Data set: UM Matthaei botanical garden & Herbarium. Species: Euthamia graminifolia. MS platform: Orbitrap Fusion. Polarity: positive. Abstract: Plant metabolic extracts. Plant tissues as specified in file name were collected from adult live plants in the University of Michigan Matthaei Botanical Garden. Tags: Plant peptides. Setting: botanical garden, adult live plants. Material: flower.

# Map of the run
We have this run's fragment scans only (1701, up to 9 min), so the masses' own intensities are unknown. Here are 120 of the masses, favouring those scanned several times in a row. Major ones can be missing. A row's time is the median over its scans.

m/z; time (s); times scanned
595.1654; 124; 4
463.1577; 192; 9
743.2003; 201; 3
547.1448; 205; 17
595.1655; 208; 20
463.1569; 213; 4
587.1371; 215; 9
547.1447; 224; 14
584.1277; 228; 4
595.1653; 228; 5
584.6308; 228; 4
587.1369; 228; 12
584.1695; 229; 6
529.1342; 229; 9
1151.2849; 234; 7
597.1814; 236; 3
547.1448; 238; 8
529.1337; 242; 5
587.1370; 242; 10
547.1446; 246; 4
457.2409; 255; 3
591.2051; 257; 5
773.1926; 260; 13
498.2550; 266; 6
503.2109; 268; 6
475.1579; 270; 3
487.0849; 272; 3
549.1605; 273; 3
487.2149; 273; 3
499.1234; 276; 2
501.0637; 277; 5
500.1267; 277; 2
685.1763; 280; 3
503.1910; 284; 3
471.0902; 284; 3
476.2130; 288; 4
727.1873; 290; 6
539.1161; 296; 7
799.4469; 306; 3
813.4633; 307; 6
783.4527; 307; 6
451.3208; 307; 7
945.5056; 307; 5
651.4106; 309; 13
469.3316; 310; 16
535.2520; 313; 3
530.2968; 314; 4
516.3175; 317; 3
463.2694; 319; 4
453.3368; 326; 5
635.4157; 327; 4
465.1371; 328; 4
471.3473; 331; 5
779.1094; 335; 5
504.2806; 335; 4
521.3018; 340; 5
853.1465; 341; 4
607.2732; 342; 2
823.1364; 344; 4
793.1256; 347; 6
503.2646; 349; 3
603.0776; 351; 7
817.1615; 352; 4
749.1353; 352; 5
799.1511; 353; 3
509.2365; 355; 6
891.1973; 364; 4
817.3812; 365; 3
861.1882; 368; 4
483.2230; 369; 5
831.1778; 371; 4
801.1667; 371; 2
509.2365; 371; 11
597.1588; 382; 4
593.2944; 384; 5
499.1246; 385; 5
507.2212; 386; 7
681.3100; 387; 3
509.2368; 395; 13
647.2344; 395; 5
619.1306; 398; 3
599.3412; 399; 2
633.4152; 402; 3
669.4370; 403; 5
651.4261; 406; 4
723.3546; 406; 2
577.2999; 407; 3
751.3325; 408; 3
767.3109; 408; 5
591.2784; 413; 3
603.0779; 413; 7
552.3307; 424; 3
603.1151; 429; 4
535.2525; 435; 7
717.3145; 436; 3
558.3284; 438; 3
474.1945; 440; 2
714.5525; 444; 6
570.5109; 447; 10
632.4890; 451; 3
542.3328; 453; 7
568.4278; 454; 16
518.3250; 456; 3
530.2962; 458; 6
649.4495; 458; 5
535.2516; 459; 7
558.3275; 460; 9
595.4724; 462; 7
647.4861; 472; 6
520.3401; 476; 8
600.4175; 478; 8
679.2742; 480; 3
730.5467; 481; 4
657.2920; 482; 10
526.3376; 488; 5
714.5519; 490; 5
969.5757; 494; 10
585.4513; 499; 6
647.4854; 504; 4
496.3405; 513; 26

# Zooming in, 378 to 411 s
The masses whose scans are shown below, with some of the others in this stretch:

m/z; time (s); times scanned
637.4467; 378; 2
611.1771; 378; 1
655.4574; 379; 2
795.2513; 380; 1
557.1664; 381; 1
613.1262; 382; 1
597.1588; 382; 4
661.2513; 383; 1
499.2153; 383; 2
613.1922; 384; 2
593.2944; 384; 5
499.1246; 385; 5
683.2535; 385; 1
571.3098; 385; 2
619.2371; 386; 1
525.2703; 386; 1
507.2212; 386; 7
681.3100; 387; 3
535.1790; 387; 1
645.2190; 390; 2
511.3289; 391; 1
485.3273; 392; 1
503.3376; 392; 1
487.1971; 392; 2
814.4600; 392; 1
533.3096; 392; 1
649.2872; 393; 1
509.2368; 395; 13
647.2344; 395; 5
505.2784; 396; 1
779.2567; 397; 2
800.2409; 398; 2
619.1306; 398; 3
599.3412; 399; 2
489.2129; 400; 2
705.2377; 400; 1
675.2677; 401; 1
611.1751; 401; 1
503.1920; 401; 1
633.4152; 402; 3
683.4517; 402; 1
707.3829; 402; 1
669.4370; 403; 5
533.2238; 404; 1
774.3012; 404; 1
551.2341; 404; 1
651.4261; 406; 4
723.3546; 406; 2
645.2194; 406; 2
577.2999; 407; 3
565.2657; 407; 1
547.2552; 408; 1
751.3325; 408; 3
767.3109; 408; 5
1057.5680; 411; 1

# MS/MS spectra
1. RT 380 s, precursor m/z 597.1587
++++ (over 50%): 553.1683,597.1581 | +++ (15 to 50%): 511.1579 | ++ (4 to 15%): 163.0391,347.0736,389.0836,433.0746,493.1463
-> C28H30NaO13+; most likely C28H30O13 as [M+Na]+. No structure assigned. (p = 0.99).
Peak formulas, by exact mass:
- m/z 163.0391 C9H7O3+
- m/z 347.0736 C15H16NaO8+
- m/z 389.0836 C17H18NaO9+
- m/z 433.0746 C18H18NaO11+
- m/z 493.1463 C25H26NaO9+
- m/z 511.1579 C25H28NaO10+ loss of C3H2O3
- m/z 553.1683 C27H30NaO11+ loss of CO2
- m/z 597.1581 C28H30NaO13+ precursor

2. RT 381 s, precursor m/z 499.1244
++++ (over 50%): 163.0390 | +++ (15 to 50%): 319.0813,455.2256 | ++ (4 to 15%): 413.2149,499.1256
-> [M+H-H2O]+ of C25H24O12: Isochlorogenic acid A, O=C(C=Cc1ccc(O)c(O)c1)OC1CC(O)(C(=O)O)CC(OC(=O)C=Cc2ccc(O)c(O)c2)C1O, or an isomer much like it. (p = 0.91). Class: Organooxygen compounds.
Chance of each structure:
- 31% Isochlorogenic acid A, O=C(C=Cc1ccc(O)c(O)c1)OC1CC(O)(C(=O)O)CC(OC(=O)C=Cc2ccc(O)c(O)c2)C1O as [M+H-H2O]+
- 6% 3,4-di-O-caffeoylquinic acid, O=C(C=Cc1ccc(O)c(O)c1)OC1CC(O)(C(=O)O)CC(O)C1OC(=O)C=Cc1ccc(O)c(O)c1 as [M+H-H2O]+
- 6% Cynarin, O=C(C=Cc1ccc(O)c(O)c1)OC1CC(OC(=O)C=Cc2ccc(O)c(O)c2)(C(=O)O)CC(O)C1O as [M+H-H2O]+
- 5% 3,4-Dicaffeoyl-1,5-quinolactone, O=C(C=Cc1ccc(O)c(O)c1)OC1CC2(O)CC(OC2=O)C1OC(=O)C=Cc1ccc(O)c(O)c1 as [M+H]+
- 52% none of these
Peak formulas, by exact mass:
- m/z 163.0390 C9H7O3+
- m/z 319.0813 C16H15O7+
- m/z 499.1256 C25H23O11+ precursor

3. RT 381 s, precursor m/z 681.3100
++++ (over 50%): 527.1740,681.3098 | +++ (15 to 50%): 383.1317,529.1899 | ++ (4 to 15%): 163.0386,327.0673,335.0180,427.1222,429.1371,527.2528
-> C32H50NaO14+; most likely C32H50O14 as [M+Na]+. No structure assigned. (p = 0.95).
Peak formulas, by exact mass:
- m/z 163.0386 C9H7O3+
- m/z 383.1317 C16H24NaO9+
- m/z 427.1222 C17H24NaO11+
- m/z 429.1371 C17H26NaO11+
- m/z 527.1740 C22H32NaO13+
- m/z 529.1899 C22H34NaO13+
- m/z 681.3098 C32H50NaO14+ precursor

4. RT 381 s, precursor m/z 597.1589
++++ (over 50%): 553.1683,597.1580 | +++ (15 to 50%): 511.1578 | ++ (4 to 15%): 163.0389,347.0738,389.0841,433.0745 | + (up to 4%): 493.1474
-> C28H30NaO13+; most likely C28H30O13 as [M+Na]+. No structure assigned. (p = 0.99). Class: Organooxygen compounds.
Peak formulas, by exact mass:
- m/z 163.0389 C9H7O3+
- m/z 347.0738 C15H16NaO8+
- m/z 389.0841 C17H18NaO9+
- m/z 433.0745 C18H18NaO11+
- m/z 511.1578 C25H28NaO10+ loss of C3H2O3
- m/z 553.1683 C27H30NaO11+ loss of CO2
- m/z 597.1580 C28H30NaO13+ precursor

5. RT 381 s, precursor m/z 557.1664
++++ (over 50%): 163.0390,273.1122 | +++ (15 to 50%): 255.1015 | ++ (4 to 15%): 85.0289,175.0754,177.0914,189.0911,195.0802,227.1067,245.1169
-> Tentative formulas, best first: C28H29O12+ 0.79. Top candidate: [M+H]+ of C28H28O12. If C28H29O12+: assigned ions: 273.1122 C16H17O4+, 255.1015 C16H15O3+, 245.1169 C15H17O3+, 227.1067 C15H15O2+, 195.0802 C14H11O+, 189.0911 C12H13O2+, 177.0914 C11H13O2+, 175.0754 C11H11O2+, 163.0390 C9H7O3+, 85.0289 C4H5O2+. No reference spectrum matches.

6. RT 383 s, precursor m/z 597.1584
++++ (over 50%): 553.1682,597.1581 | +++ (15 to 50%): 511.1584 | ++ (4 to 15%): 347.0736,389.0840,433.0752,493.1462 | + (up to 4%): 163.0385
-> C28H30NaO13+; most likely C28H30O13 as [M+Na]+. No structure assigned. (p = 0.99). Class: Organooxygen compounds.
Peak formulas, by exact mass:
- m/z 347.0736 C15H16NaO8+
- m/z 389.0840 C17H18NaO9+
- m/z 433.0752 C18H18NaO11+
- m/z 493.1462 C25H26NaO9+
- m/z 511.1584 C25H28NaO10+ loss of C3H2O3
- m/z 553.1682 C27H30NaO11+ loss of CO2
- m/z 597.1581 C28H30NaO13+ precursor

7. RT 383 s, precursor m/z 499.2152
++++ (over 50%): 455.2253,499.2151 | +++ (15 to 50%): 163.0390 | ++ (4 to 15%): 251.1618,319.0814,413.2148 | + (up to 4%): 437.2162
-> C22H36NaO11+; most likely C22H36O11 as [M+Na]+. No structure assigned. (p = 0.88).
Peak formulas, by exact mass:
- m/z 163.0390 C9H7O3+
- m/z 251.1618 C13H24NaO3+
- m/z 413.2148 C19H34NaO8+ loss of C3H2O3
- m/z 455.2253 C21H36NaO9+ loss of CO2
- m/z 499.2151 C22H36NaO11+ precursor

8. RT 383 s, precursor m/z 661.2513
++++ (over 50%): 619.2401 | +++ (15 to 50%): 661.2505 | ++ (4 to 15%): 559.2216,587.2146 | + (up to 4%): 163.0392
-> Mass differences fit C2H2O to 619.2401. Tentative formulas, best first: C34H37N4O10+ 0.08. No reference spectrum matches.

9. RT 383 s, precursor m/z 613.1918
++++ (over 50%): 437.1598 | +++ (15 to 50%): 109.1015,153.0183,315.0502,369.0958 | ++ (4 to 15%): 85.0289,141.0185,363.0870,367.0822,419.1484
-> C31H33O13+; most likely C31H32O13 as [M+H]+. No structure assigned. (p = 0.86).
Peak formulas, by exact mass:
- m/z 85.0289 C4H5O2+
- m/z 109.1015 C8H13+
- m/z 141.0185 C6H5O4+
- m/z 153.0183 C7H5O4+
- m/z 315.0502 C16H11O7+
- m/z 363.0870 C21H15O6+
- m/z 367.0822 C20H15O7+
- m/z 419.1484 C25H23O6+
- m/z 437.1598 C25H25O7+

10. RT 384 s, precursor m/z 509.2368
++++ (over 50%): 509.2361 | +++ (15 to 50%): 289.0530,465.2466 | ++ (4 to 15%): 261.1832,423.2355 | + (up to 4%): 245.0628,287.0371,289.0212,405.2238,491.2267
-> C24H38NaO10+; most likely C24H38O10 as [M+Na]+. No structure assigned. (p = 0.97).
Peak formulas, by exact mass:
- m/z 245.0628 C8H14NaO7+
- m/z 261.1832 C15H26NaO2+
- m/z 287.0371 C9H12NaO9+
- m/z 289.0530 C9H14NaO9+
- m/z 405.2238 C21H34NaO6+
- m/z 423.2355 C21H36NaO7+ loss of C3H2O3
- m/z 465.2466 C23H38NaO8+ loss of CO2
- m/z 491.2267 C24H36NaO9+ loss of H2O
- m/z 509.2361 C24H38NaO10+ precursor

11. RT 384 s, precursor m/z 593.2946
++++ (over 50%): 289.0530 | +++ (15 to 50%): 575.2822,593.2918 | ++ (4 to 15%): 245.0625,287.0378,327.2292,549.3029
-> C29H46NaO11+; most likely C29H46O11 as [M+Na]+. No structure assigned. (p = 0.98).
Peak formulas, by exact mass:
- m/z 245.0625 C8H14NaO7+
- m/z 287.0378 C9H12NaO9+
- m/z 289.0530 C9H14NaO9+
- m/z 327.2292 C20H32NaO2+
- m/z 549.3029 C28H46NaO9+ loss of CO2
- m/z 575.2822 C29H44NaO10+ loss of H2O
- m/z 593.2918 C29H46NaO11+ precursor

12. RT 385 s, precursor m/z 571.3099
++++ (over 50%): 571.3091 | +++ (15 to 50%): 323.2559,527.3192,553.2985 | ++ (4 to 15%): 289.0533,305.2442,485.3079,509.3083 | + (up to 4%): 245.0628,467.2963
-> C27H48NaO11+; most likely C27H48O11 as [M+Na]+. No structure assigned. (p = 0.98). Class: Fatty Acyls.
Peak formulas, by exact mass:
- m/z 245.0628 C8H14NaO7+
- m/z 289.0533 C9H14NaO9+
- m/z 323.2559 C18H36NaO3+
- m/z 485.3079 C24H46NaO8+ loss of C3H2O3
- m/z 509.3083 C26H46NaO8+ loss of CH2O3
- m/z 527.3192 C26H48NaO9+ loss of CO2
- m/z 553.2985 C27H46NaO10+ loss of H2O
- m/z 571.3091 C27H48NaO11+ precursor

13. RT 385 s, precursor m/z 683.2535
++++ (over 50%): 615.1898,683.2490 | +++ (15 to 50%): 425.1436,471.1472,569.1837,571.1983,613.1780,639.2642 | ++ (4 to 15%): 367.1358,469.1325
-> Mass differences fit CO2 to 639.2642, C5H8 to 615.1898. No formula scored well. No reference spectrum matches.

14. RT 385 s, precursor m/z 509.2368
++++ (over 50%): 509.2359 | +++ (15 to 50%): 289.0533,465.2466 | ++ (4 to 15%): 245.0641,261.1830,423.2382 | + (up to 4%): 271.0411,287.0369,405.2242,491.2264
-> C24H38NaO10+; most likely C24H38O10 as [M+Na]+. No structure assigned. (p = 0.94).
Peak formulas, by exact mass:
- m/z 245.0641 C8H14NaO7+
- m/z 261.1830 C15H26NaO2+
- m/z 287.0369 C9H12NaO9+
- m/z 289.0533 C9H14NaO9+
- m/z 423.2382 C23H35O7+ loss of CH3NaO3
- m/z 465.2466 C23H38NaO8+ loss of CO2
- m/z 491.2264 C24H36NaO9+ loss of H2O
- m/z 509.2359 C24H38NaO10+ precursor

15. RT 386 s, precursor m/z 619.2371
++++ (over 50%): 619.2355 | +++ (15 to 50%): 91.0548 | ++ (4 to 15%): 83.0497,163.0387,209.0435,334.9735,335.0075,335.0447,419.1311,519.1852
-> Fragments with one fitting formula: 91.0548 C7H7+, 83.0497 C5H7O+. No formula scored well. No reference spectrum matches.

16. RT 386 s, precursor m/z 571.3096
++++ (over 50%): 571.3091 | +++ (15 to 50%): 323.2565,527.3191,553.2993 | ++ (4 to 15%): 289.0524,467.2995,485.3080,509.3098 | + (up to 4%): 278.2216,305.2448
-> C27H48NaO11+; most likely C27H48O11 as [M+Na]+. No structure assigned. (p = 0.96). Class: Fatty Acyls.
Peak formulas, by exact mass:
- m/z 289.0524 C9H14NaO9+
- m/z 305.2448 C18H34NaO2+
- m/z 323.2565 C18H36NaO3+
- m/z 485.3080 C24H46NaO8+ loss of C3H2O3
- m/z 509.3098 C26H46NaO8+ loss of CH2O3
- m/z 527.3191 C26H48NaO9+ loss of CO2
- m/z 553.2993 C27H46NaO10+ loss of H2O
- m/z 571.3091 C27H48NaO11+ precursor

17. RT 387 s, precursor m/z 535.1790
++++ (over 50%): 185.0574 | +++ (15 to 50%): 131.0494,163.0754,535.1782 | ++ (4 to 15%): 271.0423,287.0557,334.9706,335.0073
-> Ion formula probably C24H32NaO12+. (p = 0.68).
Chance of each structure for C24H32O12 [M+Na]+:
- 10% COc1cc(C=CCOC(=O)CC(C)C)ccc1OC1OC(COC(=O)CC(=O)O)C(O)C(O)C1O (in silico)
- 90% none of these
Peak formulas, by exact mass:
- m/z 131.0494 C9H7O+
- m/z 163.0754 C10H11O2+
- m/z 185.0574 C10H10NaO2+
- m/z 271.0423 C9H12NaO8+
- m/z 287.0557 C15H11O6+
- m/z 535.1782 C24H32NaO12+ precursor

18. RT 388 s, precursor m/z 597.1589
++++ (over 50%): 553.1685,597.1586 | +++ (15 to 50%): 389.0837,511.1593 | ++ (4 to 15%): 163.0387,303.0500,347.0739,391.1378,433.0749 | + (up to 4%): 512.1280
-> C28H30NaO13+; most likely C28H30O13 as [M+Na]+. No structure assigned. (p = 0.98). Class: Organooxygen compounds.
Peak formulas, by exact mass:
- m/z 163.0387 C9H7O3+
- m/z 303.0500 C15H11O7+
- m/z 347.0739 C15H16NaO8+
- m/z 389.0837 C17H18NaO9+
- m/z 433.0749 C18H18NaO11+
- m/z 511.1593 C25H28NaO10+ loss of C3H2O3
- m/z 553.1685 C27H30NaO11+ loss of CO2
- m/z 597.1586 C28H30NaO13+ precursor

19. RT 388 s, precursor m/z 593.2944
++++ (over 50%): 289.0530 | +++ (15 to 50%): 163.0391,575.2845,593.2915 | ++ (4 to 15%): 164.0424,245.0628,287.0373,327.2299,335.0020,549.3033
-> C29H46NaO11+; most likely C29H46O11 as [M+Na]+. No structure assigned. (p = 0.94). Class: Prenol lipids.
Peak formulas, by exact mass:
- m/z 163.0391 C9H7O3+
- m/z 245.0628 C8H14NaO7+
- m/z 287.0373 C9H12NaO9+
- m/z 289.0530 C9H14NaO9+
- m/z 327.2299 C20H32NaO2+
- m/z 549.3033 C28H46NaO9+ loss of CO2
- m/z 575.2845 C29H44NaO10+ loss of H2O
- m/z 593.2915 C29H46NaO11+ precursor

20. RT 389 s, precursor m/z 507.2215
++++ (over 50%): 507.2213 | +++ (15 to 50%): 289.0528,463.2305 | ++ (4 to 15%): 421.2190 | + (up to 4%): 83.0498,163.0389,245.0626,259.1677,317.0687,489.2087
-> C24H36NaO10+; most likely C24H36O10 as [M+Na]+. No structure assigned. (p = 0.97). Class: Prenol lipids.
Peak formulas, by exact mass:
- m/z 83.0498 C5H7O+
- m/z 163.0389 C9H7O3+
- m/z 245.0626 C8H14NaO7+
- m/z 259.1677 C15H24NaO2+
- m/z 289.0528 C9H14NaO9+
- m/z 421.2190 C21H34NaO7+ loss of C3H2O3
- m/z 463.2305 C23H36NaO8+ loss of CO2
- m/z 489.2087 C24H34NaO9+ loss of H2O
- m/z 507.2213 C24H36NaO10+ precursor

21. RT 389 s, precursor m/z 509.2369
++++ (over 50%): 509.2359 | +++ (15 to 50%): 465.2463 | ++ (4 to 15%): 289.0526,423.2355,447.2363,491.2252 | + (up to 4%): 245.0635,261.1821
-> C24H38NaO10+; most likely C24H38O10 as [M+Na]+. No structure assigned. (p = 0.98).
Peak formulas, by exact mass:
- m/z 245.0635 C8H14NaO7+
- m/z 261.1821 C15H26NaO2+
- m/z 289.0526 C9H14NaO9+
- m/z 423.2355 C21H36NaO7+ loss of C3H2O3
- m/z 447.2363 C23H36NaO7+ loss of CH2O3
- m/z 465.2463 C23H38NaO8+ loss of CO2
- m/z 491.2252 C24H36NaO9+ loss of H2O
- m/z 509.2359 C24H38NaO10+ precursor

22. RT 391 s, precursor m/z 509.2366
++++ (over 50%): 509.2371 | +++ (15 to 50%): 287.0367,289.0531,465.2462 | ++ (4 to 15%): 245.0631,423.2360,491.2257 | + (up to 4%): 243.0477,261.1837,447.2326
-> C24H38NaO10+; most likely C24H38O10 as [M+Na]+. No structure assigned. (p = 0.97).
Peak formulas, by exact mass:
- m/z 243.0477 C8H12NaO7+
- m/z 245.0631 C8H14NaO7+
- m/z 261.1837 C15H26NaO2+
- m/z 287.0367 C9H12NaO9+
- m/z 289.0531 C9H14NaO9+
- m/z 423.2360 C21H36NaO7+ loss of C3H2O3
- m/z 465.2462 C23H38NaO8+ loss of CO2
- m/z 491.2257 C24H36NaO9+ loss of H2O
- m/z 509.2371 C24H38NaO10+ precursor

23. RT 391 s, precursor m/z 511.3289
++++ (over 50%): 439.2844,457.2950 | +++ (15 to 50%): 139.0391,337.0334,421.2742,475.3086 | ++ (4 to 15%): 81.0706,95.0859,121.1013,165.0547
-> Ion formula probably C28H47O8+. (p = 0.64).
Peak formulas, by exact mass:
- m/z 81.0706 C6H9+
- m/z 95.0859 C7H11+
- m/z 121.1013 C9H13+
- m/z 139.0391 C7H7O3+
- m/z 165.0547 C9H9O3+
- m/z 421.2742 C28H37O3+
- m/z 439.2844 C28H39O4+
- m/z 457.2950 C28H41O5+ loss of 3 H2O

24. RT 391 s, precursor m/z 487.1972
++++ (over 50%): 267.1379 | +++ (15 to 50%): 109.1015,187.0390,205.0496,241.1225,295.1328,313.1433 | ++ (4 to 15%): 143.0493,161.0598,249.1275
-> Tentative formulas, best first: C26H31O9+ 0.84; C27H35O4S2+ 0.08. If C26H31O9+: assigned product ions: 313.1433 C19H21O4+, 295.1328 C19H19O3+, 267.1379 C18H19O2+, 249.1275 C18H17O+, 241.1225 C16H17O2+, 205.0496 C11H9O4+, 187.0390 C11H7O3+, 161.0598 C10H9O2+, 143.0493 C10H7O+, 109.1015 C8H13+. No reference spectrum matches.

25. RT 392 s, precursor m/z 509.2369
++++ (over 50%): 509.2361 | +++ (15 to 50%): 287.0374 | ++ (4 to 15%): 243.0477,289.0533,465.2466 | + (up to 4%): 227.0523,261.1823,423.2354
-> C24H38NaO10+; most likely C24H38O10 as [M+Na]+. No structure assigned. (p = 0.94).
Peak formulas, by exact mass:
- m/z 243.0477 C8H12NaO7+
- m/z 287.0374 C9H12NaO9+
- m/z 289.0533 C9H14NaO9+
- m/z 423.2354 C21H36NaO7+ loss of C3H2O3
- m/z 465.2466 C23H38NaO8+ loss of CO2
- m/z 509.2361 C24H38NaO10+ precursor

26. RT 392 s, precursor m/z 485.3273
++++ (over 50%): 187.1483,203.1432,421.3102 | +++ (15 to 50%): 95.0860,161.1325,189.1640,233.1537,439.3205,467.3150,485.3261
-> Composition C30H45O5+; not identified further. (p = 1.00).
Peak formulas, by exact mass:
- m/z 95.0860 C7H11+
- m/z 161.1325 C12H17+
- m/z 187.1483 C14H19+
- m/z 189.1640 C14H21+
- m/z 203.1432 C14H19O+
- m/z 233.1537 C15H21O2+
- m/z 421.3102 C29H41O2+ loss of CH2O2 + H2O
- m/z 439.3205 C29H43O3+ loss of CH2O2
- m/z 467.3150 C30H43O4+ loss of H2O
- m/z 485.3261 C30H45O5+ precursor

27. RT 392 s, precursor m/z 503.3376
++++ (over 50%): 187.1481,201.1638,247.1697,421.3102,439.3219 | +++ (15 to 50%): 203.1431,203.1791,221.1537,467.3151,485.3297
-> Composition C30H47O6+; not identified further. (p = 1.00).
Peak formulas, by exact mass:
- m/z 187.1481 C14H19+
- m/z 201.1638 C15H21+
- m/z 203.1431 C14H19O+
- m/z 203.1791 C15H23+
- m/z 221.1537 C14H21O2+
- m/z 247.1697 C16H23O2+
- m/z 421.3102 C29H41O2+
- m/z 439.3219 C29H43O3+ loss of CH2O2 + H2O
- m/z 467.3151 C30H43O4+ loss of 2 H2O

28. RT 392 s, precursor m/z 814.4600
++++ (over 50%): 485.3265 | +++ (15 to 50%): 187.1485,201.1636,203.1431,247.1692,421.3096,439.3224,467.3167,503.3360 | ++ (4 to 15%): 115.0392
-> C41H68NO15+; most likely C41H64O15 as [M+NH4]+. No structure assigned. (p = 0.98). Class: Prenol lipids.
Peak formulas, by exact mass:
- m/z 115.0392 C5H7O3+
- m/z 187.1485 C14H19+
- m/z 201.1636 C15H21+
- m/z 203.1431 C14H19O+
- m/z 247.1692 C16H23O2+
- m/z 421.3096 C29H41O2+
- m/z 439.3224 C29H43O3+
- m/z 467.3167 C30H43O4+
- m/z 485.3265 C30H45O5+
- m/z 503.3360 C30H47O6+

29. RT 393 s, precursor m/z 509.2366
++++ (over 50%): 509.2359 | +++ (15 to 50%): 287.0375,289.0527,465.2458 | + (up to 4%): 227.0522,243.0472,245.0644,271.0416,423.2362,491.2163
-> C24H38NaO10+; most likely C24H38O10 as [M+Na]+. No structure assigned. (p = 0.94).
Peak formulas, by exact mass:
- m/z 227.0522 C8H12NaO6+
- m/z 243.0472 C8H12NaO7+
- m/z 245.0644 C8H14NaO7+
- m/z 287.0375 C9H12NaO9+
- m/z 289.0527 C9H14NaO9+
- m/z 423.2362 C21H36NaO7+ loss of C3H2O3
- m/z 465.2458 C23H38NaO8+ loss of CO2
- m/z 509.2359 C24H38NaO10+ precursor

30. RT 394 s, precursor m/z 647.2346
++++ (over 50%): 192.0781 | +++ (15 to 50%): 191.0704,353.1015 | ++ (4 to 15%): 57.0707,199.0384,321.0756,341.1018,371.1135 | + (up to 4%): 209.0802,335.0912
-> Composition C32H39O14+; not identified further. (p = 0.96).
Peak formulas, by exact mass:
- m/z 57.0707 C4H9+
- m/z 191.0704 C11H11O3+
- m/z 192.0781 C11H12O3+•
- m/z 199.0384 C12H7O3+
- m/z 321.0756 C19H13O5+
- m/z 341.1018 C19H17O6+
- m/z 353.1015 C20H17O6+
- m/z 371.1135 C20H19O7+

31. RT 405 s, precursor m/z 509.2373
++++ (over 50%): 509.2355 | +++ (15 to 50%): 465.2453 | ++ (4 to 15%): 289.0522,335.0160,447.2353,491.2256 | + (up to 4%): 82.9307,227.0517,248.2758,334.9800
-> C24H38NaO10+; most likely C24H38O10 as [M+Na]+. No structure assigned. A better scan would help confirm this. (p = 0.86).
Peak formulas, by exact mass:
- m/z 447.2353 C23H36NaO7+ loss of CH2O3
- m/z 465.2453 C23H38NaO8+ loss of CO2
- m/z 491.2256 C24H36NaO9+ loss of H2O
- m/z 509.2355 C24H38NaO10+ precursor

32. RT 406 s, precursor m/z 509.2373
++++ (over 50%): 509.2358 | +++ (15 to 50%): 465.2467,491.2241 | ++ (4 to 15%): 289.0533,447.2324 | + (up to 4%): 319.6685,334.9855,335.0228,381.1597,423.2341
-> C24H38NaO10+; most likely C24H38O10 as [M+Na]+. No structure assigned. (p = 0.95).
Peak formulas, by exact mass:
- m/z 289.0533 C9H14NaO9+
- m/z 465.2467 C23H38NaO8+ loss of CO2
- m/z 491.2241 C24H36NaO9+ loss of H2O
- m/z 509.2358 C24H38NaO10+ precursor

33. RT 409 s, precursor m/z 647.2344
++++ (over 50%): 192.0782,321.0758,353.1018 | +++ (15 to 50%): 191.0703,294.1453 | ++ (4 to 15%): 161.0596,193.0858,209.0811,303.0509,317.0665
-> Composition C32H39O14+; not identified further. (p = 0.96).
Peak formulas, by exact mass:
- m/z 161.0596 C10H9O2+
- m/z 191.0703 C11H11O3+
- m/z 192.0782 C11H12O3+•
- m/z 193.0858 C11H13O3+
- m/z 209.0811 C11H13O4+
- m/z 303.0509 C15H11O7+
- m/z 317.0665 C16H13O7+
- m/z 321.0758 C19H13O5+
- m/z 353.1018 C20H17O6+

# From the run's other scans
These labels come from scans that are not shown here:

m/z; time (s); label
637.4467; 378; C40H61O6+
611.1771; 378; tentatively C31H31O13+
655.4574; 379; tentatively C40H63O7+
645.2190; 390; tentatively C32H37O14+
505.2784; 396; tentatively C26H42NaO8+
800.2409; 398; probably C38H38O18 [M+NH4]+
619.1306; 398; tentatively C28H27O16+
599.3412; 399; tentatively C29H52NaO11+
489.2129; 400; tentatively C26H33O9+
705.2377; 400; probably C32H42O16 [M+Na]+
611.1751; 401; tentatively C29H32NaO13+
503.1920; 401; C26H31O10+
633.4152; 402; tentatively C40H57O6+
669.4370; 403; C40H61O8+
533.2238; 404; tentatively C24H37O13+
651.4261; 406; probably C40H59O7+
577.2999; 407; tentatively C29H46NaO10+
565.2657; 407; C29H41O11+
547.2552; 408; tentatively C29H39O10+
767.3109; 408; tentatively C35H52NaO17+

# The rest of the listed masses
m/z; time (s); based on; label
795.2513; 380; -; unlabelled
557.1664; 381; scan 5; unlabelled
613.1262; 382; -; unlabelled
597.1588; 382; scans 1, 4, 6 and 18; probably C28H30O13 [M+Na]+
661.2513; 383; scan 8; unlabelled
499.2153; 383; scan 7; probably C22H36O11 [M+Na]+
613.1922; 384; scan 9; probably C31H32O13 [M+H]+
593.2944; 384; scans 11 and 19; probably C29H46O11 [M+Na]+
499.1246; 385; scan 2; Isochlorogenic acid A or an isomer, C25H24O12 [M+H-H2O]+
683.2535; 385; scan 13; unlabelled
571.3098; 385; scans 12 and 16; probably C27H48O11 [M+Na]+
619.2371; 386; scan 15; unlabelled
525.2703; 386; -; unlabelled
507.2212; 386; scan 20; probably C24H36O10 [M+Na]+
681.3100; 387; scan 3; probably C32H50O14 [M+Na]+
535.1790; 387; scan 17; tentatively C24H32NaO12+
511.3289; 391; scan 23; tentatively C28H47O8+
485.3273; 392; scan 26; C30H45O5+
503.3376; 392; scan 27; C30H47O6+
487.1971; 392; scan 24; unlabelled
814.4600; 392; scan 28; probably C41H64O15 [M+NH4]+
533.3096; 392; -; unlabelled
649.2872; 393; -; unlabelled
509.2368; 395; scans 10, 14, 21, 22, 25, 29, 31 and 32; probably C24H38O10 [M+Na]+
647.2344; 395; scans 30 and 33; C32H39O14+
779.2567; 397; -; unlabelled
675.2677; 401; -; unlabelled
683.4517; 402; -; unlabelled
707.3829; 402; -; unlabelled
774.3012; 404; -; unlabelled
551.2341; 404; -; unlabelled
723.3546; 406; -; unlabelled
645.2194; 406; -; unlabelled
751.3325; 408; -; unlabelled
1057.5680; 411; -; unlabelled